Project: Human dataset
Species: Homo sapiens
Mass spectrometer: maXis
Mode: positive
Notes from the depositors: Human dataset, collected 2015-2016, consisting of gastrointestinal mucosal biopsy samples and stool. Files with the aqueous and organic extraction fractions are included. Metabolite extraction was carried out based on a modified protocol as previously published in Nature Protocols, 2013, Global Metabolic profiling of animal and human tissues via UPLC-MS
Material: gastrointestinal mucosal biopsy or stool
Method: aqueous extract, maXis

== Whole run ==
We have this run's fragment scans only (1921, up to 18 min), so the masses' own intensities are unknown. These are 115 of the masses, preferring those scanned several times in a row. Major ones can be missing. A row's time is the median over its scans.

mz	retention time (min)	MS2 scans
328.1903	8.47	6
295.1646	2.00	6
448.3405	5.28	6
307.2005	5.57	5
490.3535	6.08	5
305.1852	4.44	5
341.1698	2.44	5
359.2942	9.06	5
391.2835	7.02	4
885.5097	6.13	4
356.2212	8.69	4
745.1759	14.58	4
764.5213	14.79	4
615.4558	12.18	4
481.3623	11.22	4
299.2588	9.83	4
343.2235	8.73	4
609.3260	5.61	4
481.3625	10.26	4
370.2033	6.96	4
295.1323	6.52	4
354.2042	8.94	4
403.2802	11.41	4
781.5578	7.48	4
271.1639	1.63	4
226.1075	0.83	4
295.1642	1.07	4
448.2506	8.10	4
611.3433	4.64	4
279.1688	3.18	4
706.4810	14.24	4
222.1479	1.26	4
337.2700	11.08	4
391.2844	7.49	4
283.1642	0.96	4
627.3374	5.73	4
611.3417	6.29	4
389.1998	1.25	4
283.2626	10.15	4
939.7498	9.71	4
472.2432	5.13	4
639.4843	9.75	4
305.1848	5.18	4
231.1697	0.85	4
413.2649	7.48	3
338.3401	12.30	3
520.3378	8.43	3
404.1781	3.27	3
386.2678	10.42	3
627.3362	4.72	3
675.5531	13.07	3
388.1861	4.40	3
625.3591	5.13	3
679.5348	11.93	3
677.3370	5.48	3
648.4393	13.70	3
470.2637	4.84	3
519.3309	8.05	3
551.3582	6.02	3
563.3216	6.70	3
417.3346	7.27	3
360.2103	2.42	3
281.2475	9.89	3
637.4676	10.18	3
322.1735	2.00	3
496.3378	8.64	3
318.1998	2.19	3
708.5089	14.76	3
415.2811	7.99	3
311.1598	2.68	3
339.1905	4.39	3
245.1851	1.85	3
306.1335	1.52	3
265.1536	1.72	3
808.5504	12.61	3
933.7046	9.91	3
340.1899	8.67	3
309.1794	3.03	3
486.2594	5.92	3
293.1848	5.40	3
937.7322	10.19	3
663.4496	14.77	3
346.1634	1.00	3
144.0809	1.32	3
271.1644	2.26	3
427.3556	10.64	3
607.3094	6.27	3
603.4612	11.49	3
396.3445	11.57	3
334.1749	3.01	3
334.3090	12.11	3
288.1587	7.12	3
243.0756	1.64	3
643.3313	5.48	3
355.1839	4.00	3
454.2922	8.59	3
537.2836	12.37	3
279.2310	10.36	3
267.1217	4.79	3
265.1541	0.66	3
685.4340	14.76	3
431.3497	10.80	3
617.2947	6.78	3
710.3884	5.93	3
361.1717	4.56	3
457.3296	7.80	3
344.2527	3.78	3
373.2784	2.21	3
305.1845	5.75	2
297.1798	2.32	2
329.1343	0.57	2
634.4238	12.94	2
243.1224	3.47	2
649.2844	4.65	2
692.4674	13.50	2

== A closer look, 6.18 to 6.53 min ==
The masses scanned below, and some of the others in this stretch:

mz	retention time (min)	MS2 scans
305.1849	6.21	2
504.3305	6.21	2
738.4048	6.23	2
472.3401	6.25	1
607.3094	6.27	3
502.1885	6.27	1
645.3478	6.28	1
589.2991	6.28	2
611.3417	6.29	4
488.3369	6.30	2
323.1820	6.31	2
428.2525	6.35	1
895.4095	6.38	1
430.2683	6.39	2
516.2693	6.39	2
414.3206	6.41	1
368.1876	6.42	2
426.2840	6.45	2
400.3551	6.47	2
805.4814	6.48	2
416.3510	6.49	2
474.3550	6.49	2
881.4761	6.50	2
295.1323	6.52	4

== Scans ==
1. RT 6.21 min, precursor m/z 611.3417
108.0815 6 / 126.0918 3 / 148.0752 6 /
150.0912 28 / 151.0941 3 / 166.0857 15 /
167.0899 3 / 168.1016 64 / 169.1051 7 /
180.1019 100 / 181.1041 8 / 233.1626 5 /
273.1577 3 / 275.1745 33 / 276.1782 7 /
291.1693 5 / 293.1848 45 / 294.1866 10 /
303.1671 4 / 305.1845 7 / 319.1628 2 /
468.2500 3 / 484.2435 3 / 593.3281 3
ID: C33H47N4O7+; most likely C33H46N4O7 as [M+H]+. No structure assigned. Likely class: Tetrapyrroles and derivatives.
Fragment ions:
  108.0815 C7H10N+
  148.0752 C9H10NO+
  150.0912 C9H12NO+
  166.0857 C9H12NO2+
  168.1016 C9H14NO2+
  180.1019 C10H14NO2+
  275.1745 C16H23N2O2+
  291.1693 C16H23N2O3+
  293.1848 C16H25N2O3+
  305.1845 C17H25N2O3+

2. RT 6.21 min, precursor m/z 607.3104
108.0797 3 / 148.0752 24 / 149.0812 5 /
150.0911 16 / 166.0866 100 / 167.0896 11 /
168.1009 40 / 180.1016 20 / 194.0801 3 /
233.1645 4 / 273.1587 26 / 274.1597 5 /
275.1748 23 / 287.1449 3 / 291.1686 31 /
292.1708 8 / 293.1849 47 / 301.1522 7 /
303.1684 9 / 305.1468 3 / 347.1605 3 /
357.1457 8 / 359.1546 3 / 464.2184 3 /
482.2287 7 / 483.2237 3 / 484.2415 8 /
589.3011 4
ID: Best ion formula, uncertain: C33H43N4O7+. Likely class: Tetrapyrroles and derivatives.
Fragment ions:
  148.0752 C9H10NO+
  150.0911 C9H12NO+
  166.0866 C9H12NO2+
  180.1016 C10H14NO2+
  273.1587 C16H21N2O2+
  275.1748 C16H23N2O2+
  291.1686 C16H23N2O3+
  293.1849 C16H25N2O3+
  357.1457 C19H21N2O5+
  482.2287 C26H32N3O6+
  484.2415 C26H34N3O6+
  589.3011 C33H41N4O6+

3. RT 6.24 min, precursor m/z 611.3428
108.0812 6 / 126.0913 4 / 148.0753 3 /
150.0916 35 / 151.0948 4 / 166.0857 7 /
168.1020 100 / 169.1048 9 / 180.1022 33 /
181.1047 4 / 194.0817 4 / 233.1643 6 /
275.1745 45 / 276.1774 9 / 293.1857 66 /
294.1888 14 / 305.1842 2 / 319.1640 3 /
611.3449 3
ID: Best ion formula, uncertain: C33H47N4O7+. Likely class: Tetrapyrroles and derivatives.
Fragment ions:
  108.0812 C7H10N+
  126.0913 C7H12NO+
  150.0916 C9H12NO+
  166.0857 C9H12NO2+
  168.1020 C9H14NO2+
  180.1022 C10H14NO2+
  194.0817 C10H12NO3+
  233.1643 C14H21N2O+
  275.1745 C16H23N2O2+
  293.1857 C16H25N2O3+
  611.3449 C33H47N4O7+ precursor

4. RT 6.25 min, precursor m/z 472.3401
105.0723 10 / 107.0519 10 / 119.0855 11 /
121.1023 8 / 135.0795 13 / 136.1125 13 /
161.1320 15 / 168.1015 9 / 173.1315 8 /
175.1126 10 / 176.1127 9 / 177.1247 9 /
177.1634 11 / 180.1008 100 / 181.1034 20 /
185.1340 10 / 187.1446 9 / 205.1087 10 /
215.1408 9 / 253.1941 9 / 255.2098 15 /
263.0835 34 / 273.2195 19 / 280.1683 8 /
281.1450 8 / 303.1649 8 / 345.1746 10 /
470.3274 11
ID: Best ion formula, uncertain: C29H46NO4+. A better scan would help confirm this.
Fragment ions:
  119.0855 C9H11+
  135.0795 C9H11O+
  136.1125 C9H14N+
  161.1320 C12H17+
  168.1015 C9H14NO2+
  173.1315 C13H17+
  175.1126 C12H15O+
  177.1634 C13H21+
  180.1008 C10H14NO2+
  253.1941 C19H25+
  255.2098 C19H27+

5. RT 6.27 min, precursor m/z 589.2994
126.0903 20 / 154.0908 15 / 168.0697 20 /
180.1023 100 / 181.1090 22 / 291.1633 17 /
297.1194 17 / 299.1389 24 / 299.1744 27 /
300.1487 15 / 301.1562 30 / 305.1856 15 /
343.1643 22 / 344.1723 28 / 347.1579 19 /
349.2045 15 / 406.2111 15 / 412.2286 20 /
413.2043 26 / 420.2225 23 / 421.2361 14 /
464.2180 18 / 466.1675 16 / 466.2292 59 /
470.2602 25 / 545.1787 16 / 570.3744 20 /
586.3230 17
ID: Best ion formula, uncertain: C33H41N4O6+.
Fragment ions:
  180.1023 C10H14NO2+
  181.1090 C8H13N4O+
  291.1633 C20H21NO+•
  297.1194 C12H17N4O5+
  299.1389 C17H19N2O3+
  299.1744 C18H23N2O2+
  300.1487 C20H18N3+
  301.1562 C17H21N2O3+
  305.1856 C17H25N2O3+
  343.1643 C19H23N2O4+
  344.1723 C19H24N2O4+•
  349.2045 C23H27NO2+•
  406.2111 C24H28N3O3+
  412.2286 C28H30NO2+
  464.2180 C26H30N3O5+
Candidates for C33H40N4O6 [M+H]+, with the chance of each:
  38% C=CC1=C(C)C(CC2=NC(=Cc3[nH]c(CC4NC(=O)C(C)=C4CC)c(C)c3CCC(=O)O)C(CCC(=O)O)=C2C)NC1=O
  62% something else

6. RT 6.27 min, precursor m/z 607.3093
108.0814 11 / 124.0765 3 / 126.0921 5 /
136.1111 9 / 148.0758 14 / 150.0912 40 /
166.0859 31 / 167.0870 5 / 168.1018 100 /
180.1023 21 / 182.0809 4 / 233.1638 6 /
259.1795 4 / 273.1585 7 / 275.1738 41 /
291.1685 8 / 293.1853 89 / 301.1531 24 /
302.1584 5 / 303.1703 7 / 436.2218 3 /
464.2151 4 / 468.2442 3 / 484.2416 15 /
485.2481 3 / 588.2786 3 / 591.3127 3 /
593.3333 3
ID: C33H43N4O7+; most likely C33H42N4O7 as [M+H]+. No structure assigned.
Fragment ions:
  108.0814 C7H10N+
  126.0921 C7H12NO+
  136.1111 C9H14N+
  148.0758 C9H10NO+
  150.0912 C9H12NO+
  166.0859 C9H12NO2+
  168.1018 C9H14NO2+
  180.1023 C10H14NO2+
  233.1638 C14H21N2O+
  273.1585 C16H21N2O2+
  275.1738 C16H23N2O2+
  291.1685 C16H23N2O3+
  293.1853 C16H25N2O3+
  301.1531 C17H21N2O3+
  303.1703 C17H23N2O3+
  484.2416 C26H34N3O6+

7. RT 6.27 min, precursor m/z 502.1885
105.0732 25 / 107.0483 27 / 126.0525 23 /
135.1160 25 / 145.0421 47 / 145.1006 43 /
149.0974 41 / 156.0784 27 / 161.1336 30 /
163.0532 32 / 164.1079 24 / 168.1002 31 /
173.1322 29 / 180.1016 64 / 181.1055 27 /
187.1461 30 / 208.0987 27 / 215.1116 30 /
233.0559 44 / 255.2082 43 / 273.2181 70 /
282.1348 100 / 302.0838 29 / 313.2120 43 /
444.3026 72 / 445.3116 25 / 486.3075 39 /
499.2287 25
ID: By mass alone: 173.1322 C13H17+, 164.1079 C10H14NO+, 145.1006 C11H13+, 135.1160 C10H15+.

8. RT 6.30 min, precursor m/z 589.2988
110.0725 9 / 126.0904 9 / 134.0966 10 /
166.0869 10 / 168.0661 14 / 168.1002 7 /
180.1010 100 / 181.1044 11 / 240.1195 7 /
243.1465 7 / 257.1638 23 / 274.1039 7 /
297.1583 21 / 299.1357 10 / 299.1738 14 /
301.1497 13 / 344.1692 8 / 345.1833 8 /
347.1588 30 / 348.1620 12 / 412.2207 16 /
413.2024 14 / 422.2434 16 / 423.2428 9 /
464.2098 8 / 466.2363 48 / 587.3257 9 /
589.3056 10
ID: C33H41N4O6+; most likely C33H40N4O6 as [M+H]+. No structure assigned. Likely class: Tetrapyrroles and derivatives.
Fragment ions:
  126.0904 C7H12NO+
  134.0966 C9H12N+
  166.0869 C9H12NO2+
  168.0661 C8H10NO3+
  180.1010 C10H14NO2+
  240.1195 C7H18N3O6+
  257.1638 C16H21N2O+
  274.1039 C10H16N3O6+
  297.1583 C18H21N2O2+
  299.1357 C12H19N4O5+
  299.1738 C18H23N2O2+
  301.1497 C12H21N4O5+
  347.1588 C18H23N2O5+
  412.2207 C23H30N3O4+
  413.2024 C30H25N2+
  422.2434 C25H32N3O3+
  423.2428 C29H31N2O+
  589.3056 C33H41N4O6+ precursor
Candidates for C33H40N4O6 [M+H]+, with the chance of each:
  30% C=CC1=C(C)C(CC2=NC(=Cc3[nH]c(CC4NC(=O)C(C)=C4CC)c(C)c3CCC(=O)O)C(CCC(=O)O)=C2C)NC1=O
  3% C=CC1=C(C)C(=O)NC1Cc1[nH]c(Cc2[nH]c3c(c2C)C(=O)CC3=C2NC(C(=O)O)C(C)C2CCC(=O)O)c(CC)c1C
  67% something else

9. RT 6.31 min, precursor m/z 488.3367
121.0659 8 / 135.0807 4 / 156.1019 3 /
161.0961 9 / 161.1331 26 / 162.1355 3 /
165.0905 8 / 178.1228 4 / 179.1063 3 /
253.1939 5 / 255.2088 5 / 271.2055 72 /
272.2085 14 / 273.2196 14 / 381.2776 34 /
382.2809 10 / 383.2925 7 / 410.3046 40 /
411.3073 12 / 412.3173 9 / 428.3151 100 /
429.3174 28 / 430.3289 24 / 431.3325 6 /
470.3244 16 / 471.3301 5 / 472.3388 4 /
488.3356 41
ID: C29H46NO5+; most likely C29H45NO5 as [M+H]+. No structure assigned. Likely class: Steroids and steroid derivatives.
Fragment ions:
  161.0961 C11H13O+
  161.1331 C12H17+
  165.0905 C10H13O2+
  253.1939 C19H25+
  271.2055 C19H27O+
  273.2196 C19H29O+
  381.2776 C26H37O2+
  383.2925 C26H39O2+
  410.3046 C27H40NO2+
  428.3151 C27H42NO3+
  430.3289 C27H44NO3+
  470.3244 C29H44NO4+
  488.3356 C29H46NO5+ precursor

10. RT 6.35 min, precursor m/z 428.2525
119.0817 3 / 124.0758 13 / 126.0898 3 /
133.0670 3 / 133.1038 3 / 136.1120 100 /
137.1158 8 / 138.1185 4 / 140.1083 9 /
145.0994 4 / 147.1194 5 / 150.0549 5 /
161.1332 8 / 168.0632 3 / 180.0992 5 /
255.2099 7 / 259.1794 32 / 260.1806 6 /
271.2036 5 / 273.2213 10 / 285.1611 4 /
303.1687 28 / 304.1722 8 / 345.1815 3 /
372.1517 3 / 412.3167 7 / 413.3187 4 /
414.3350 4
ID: Ranked ion formulas (unconfirmed): C24H34N3O4+ 0.29. By mass alone: 161.1332 C12H17+, 136.1120 C9H14N+, 124.0758 C7H10NO+.

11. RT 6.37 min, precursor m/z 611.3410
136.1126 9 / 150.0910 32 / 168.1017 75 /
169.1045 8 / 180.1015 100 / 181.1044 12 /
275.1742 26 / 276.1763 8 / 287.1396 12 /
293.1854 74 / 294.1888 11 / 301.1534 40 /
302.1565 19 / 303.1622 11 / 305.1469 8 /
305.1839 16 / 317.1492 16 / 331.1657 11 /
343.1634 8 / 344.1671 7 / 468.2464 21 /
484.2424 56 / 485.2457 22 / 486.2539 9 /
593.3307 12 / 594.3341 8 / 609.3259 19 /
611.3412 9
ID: C33H47N4O7+; most likely C33H46N4O7 as [M+H]+. No structure assigned.
Fragment ions:
  136.1126 C9H14N+
  150.0910 C9H12NO+
  168.1017 C9H14NO2+
  180.1015 C10H14NO2+
  275.1742 C16H23N2O2+
  287.1396 C16H19N2O3+
  293.1854 C16H25N2O3+
  301.1534 C17H21N2O3+
  303.1622 C21H21NO+•
  317.1492 C17H21N2O4+
  331.1657 C18H23N2O4+
  343.1634 C19H23N2O4+
  468.2464 C26H34N3O5+
  484.2424 C26H34N3O6+
  593.3307 C33H45N4O6+
  611.3412 C33H47N4O7+ precursor

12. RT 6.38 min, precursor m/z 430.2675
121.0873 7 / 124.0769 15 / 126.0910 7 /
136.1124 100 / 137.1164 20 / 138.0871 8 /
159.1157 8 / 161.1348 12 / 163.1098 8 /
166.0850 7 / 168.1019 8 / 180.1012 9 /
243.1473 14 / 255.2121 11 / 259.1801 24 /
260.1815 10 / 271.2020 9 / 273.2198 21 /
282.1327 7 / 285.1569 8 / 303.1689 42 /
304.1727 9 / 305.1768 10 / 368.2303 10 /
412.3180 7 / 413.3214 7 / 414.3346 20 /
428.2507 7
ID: By mass alone: 136.1124 C9H14N+.

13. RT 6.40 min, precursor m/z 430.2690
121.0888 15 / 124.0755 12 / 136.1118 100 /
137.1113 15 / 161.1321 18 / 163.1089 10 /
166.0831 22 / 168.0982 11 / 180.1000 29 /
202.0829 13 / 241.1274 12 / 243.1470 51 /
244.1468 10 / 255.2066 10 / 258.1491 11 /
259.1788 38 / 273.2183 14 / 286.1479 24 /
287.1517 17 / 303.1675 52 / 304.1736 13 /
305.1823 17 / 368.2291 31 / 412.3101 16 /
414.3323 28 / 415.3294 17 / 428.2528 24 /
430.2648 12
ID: By mass alone: 161.1321 C12H17+, 136.1118 C9H14N+.

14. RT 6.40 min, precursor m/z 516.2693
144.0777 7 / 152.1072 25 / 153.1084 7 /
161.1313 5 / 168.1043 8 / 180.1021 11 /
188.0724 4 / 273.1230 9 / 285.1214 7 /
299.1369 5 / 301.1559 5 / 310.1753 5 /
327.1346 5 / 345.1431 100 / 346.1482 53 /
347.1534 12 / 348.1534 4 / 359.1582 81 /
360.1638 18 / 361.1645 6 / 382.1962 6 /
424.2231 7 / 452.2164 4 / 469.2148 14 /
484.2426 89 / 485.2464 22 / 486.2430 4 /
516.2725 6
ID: Neutral losses: CH4O to 484.2426. By mass alone: 152.1072 C9H14NO+.

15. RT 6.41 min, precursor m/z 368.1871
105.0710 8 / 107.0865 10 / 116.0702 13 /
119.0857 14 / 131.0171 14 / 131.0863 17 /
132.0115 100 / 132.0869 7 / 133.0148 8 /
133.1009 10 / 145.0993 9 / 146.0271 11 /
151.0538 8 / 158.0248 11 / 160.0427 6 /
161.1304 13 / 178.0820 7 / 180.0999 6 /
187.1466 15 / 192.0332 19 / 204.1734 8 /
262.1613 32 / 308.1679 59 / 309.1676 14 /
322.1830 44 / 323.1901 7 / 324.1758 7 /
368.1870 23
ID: C19H30NO4S+; most likely C19H29NO4S as [M+H]+. No structure assigned.
Fragment ions:
  116.0702 C5H10NO2+
  119.0857 C9H11+
  131.0863 C10H11+
  132.0115 C4H6NO2S+
  133.1009 C10H13+
  146.0271 C5H8NO2S+
  151.0538 C12H7+
  160.0427 C6H10NO2S+
  192.0332 C6H10NO4S+
  262.1613 C16H24NS+
  308.1679 C17H26NO2S+
  322.1830 C18H28NO2S+
  368.1870 C19H30NO4S+ precursor

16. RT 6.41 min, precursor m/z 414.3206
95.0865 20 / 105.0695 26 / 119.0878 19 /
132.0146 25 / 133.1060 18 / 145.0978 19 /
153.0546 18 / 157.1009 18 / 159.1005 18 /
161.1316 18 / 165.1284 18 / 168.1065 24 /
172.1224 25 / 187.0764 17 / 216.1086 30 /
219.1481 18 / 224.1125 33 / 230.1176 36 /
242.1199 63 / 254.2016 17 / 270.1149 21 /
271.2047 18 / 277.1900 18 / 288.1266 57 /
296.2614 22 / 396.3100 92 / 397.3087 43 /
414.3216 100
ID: Best ion formula, uncertain: C23H44NO5+. Some main peaks are unassigned, so the spectrum may be mixed.

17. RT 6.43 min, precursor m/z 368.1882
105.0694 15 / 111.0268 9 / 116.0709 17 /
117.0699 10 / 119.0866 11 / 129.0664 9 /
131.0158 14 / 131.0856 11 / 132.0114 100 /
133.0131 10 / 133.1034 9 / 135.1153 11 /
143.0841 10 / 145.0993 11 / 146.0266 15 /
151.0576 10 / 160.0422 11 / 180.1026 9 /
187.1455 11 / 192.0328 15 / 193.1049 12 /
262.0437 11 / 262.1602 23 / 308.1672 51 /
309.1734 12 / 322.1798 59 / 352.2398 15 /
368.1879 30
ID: C19H30NO4S+; most likely C19H29NO4S as [M+H]+. No structure assigned.
Fragment ions:
  105.0694 C8H9+
  111.0268 C6H7S+
  116.0709 C5H10NO2+
  117.0699 C9H9+
  131.0158 C5H7O2S+
  131.0856 C10H11+
  132.0114 C4H6NO2S+
  146.0266 C5H8NO2S+
  151.0576 C9H11S+
  160.0422 C6H10NO2S+
  180.1026 C10H14NO2+
  192.0328 C6H10NO4S+
  193.1049 C12H17S+
  262.1602 C19H20N+
  308.1672 C17H26NO2S+
  368.1879 C19H30NO4S+ precursor

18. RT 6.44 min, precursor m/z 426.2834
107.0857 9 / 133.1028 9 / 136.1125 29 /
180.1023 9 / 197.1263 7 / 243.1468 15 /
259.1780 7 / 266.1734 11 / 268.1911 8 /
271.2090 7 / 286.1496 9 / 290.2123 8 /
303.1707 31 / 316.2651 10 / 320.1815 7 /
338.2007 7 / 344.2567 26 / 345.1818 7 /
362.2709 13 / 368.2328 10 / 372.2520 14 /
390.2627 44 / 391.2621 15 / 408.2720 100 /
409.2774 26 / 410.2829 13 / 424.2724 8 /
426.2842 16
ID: C23H40NO6+; most likely C23H39NO6 as [M+H]+. No structure assigned.
Fragment ions:
  107.0857 C8H11+
  136.1125 C9H14N+
  180.1023 C10H14NO2+
  266.1734 C15H24NO3+
  268.1911 C15H26NO3+
  290.2123 C18H28NO2+
  316.2651 C21H34NO+
  344.2567 C22H34NO2+
  362.2709 C22H36NO3+
  372.2520 C23H34NO3+
  390.2627 C23H36NO4+
  408.2720 C23H38NO5+
  426.2842 C23H40NO6+ precursor
Candidates for C23H39NO6 [M+H]+, with the chance of each:
  32% Prostaglandin E2 serinol amide, CCCCCC(O)C=CC1C(O)CC(=O)C1CC=CCCCC(=O)NC(CO)CO
  8% PGD2-dihydroxypropanylamine, CCCCCC(O)C=CC1C(=O)CC(O)C1CC=CCCCC(=O)NC(CO)CO
  60% something else

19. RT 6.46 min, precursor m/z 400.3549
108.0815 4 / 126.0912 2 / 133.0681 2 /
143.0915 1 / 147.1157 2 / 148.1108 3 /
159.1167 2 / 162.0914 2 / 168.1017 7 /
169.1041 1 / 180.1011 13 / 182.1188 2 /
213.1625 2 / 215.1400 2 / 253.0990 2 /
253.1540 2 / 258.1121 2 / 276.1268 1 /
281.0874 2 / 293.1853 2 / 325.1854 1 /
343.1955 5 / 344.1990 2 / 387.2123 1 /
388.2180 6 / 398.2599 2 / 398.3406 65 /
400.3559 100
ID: Ranked ion formulas (unconfirmed): C27H46NO+ 0.35. By mass alone: 108.0815 C7H10N+.

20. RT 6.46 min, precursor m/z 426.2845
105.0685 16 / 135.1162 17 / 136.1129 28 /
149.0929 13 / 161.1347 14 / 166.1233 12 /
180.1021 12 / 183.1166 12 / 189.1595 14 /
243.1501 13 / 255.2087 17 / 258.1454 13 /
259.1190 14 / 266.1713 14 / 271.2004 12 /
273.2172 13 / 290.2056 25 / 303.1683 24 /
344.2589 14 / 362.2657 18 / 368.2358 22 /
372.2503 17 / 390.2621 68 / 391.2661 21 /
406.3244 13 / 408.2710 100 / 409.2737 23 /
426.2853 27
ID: C23H40NO6+; most likely C23H39NO6 as [M+H]+. No structure assigned.

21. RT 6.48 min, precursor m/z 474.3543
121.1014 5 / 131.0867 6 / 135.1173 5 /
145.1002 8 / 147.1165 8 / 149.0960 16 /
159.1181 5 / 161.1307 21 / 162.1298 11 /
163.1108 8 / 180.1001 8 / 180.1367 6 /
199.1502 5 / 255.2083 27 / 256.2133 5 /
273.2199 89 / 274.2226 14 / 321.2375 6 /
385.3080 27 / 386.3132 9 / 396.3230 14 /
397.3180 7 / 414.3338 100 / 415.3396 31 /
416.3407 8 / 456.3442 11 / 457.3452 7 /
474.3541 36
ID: Neutral losses: H2O to 456.3442, C2H4O2 to 414.3338. By mass alone: 147.1165 C11H15+, 145.1002 C11H13+, 135.1173 C10H15+, 121.1014 C9H13+.

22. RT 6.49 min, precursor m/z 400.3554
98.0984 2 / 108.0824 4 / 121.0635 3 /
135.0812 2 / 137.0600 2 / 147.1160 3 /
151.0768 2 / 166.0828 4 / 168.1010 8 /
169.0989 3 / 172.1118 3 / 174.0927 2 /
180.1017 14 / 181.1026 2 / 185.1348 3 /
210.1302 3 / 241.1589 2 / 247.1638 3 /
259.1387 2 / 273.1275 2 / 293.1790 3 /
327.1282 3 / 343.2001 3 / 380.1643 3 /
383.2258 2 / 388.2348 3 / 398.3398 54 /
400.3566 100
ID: Ranked ion formulas (unconfirmed): C27H46NO+ 0.18. By mass alone: 147.1160 C11H15+.

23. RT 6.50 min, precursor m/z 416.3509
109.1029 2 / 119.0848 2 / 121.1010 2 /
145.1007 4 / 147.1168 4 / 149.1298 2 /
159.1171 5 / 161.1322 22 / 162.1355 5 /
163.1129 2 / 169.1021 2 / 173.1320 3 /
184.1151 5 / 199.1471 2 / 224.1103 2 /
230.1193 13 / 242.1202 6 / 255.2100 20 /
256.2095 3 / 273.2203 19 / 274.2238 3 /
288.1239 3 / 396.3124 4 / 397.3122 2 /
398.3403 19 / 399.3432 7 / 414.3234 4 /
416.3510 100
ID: [M+H]+ of C27H45NO2; best candidate, uncertain: Tomatidine, CC1CCC2(NC1)OC1CC3C4CCC5CC(O)CCC5(C)C4CCC3(C)C1C2C. Likely class: Steroids and steroid derivatives.
Fragment ions:
  119.0848 C9H11+
  121.1010 C9H13+
  145.1007 C11H13+
  147.1168 C11H15+
  159.1171 C12H15+
  161.1322 C12H17+
  173.1320 C13H17+
  199.1471 C15H19+
  255.2100 C19H27+
  273.2203 C19H29O+
  398.3403 C27H44NO+
  416.3510 C27H46NO2+ precursor
Candidates for C27H45NO2 [M+H]+, with the chance of each:
  66% Tomatidine, CC1CCC2(NC1)OC1CC3C4CCC5CC(O)CCC5(C)C4CCC3(C)C1C2C
  4% CC1=C(CCC(C)CN)OC2CC3C4CCC5CC(O)CCC5(C)C4CCC3(C)C12
  3% COC1CCC2C(CCC3C2CCC2(C)C3CC3OC4(CCC(C)CN4)C(C)C32)C1
  27% something else

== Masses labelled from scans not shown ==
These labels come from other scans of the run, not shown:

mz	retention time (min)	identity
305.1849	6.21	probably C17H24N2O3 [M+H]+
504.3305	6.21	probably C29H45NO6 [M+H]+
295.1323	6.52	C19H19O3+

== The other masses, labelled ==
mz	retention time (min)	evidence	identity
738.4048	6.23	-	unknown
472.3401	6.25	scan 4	tentatively C29H46NO4+
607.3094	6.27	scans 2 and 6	probably C33H42N4O7 [M+H]+
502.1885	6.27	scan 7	unknown
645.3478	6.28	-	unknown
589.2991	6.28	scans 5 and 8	probably C33H40N4O6 [M+H]+
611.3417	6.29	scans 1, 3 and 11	probably C33H46N4O7 [M+H]+
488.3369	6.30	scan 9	probably C29H45NO5 [M+H]+
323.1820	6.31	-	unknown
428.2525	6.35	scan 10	unknown
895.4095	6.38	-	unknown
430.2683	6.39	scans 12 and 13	unknown
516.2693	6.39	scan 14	unknown
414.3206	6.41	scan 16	tentatively C23H44NO5+ (the spectrum may be mixed)
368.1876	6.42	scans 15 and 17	probably C19H29NO4S [M+H]+
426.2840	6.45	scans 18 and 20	probably C23H39NO6 [M+H]+
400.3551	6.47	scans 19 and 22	unknown
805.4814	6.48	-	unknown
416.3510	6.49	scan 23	tentatively Tomatidine, C27H45NO2 [M+H]+
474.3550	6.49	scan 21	unknown
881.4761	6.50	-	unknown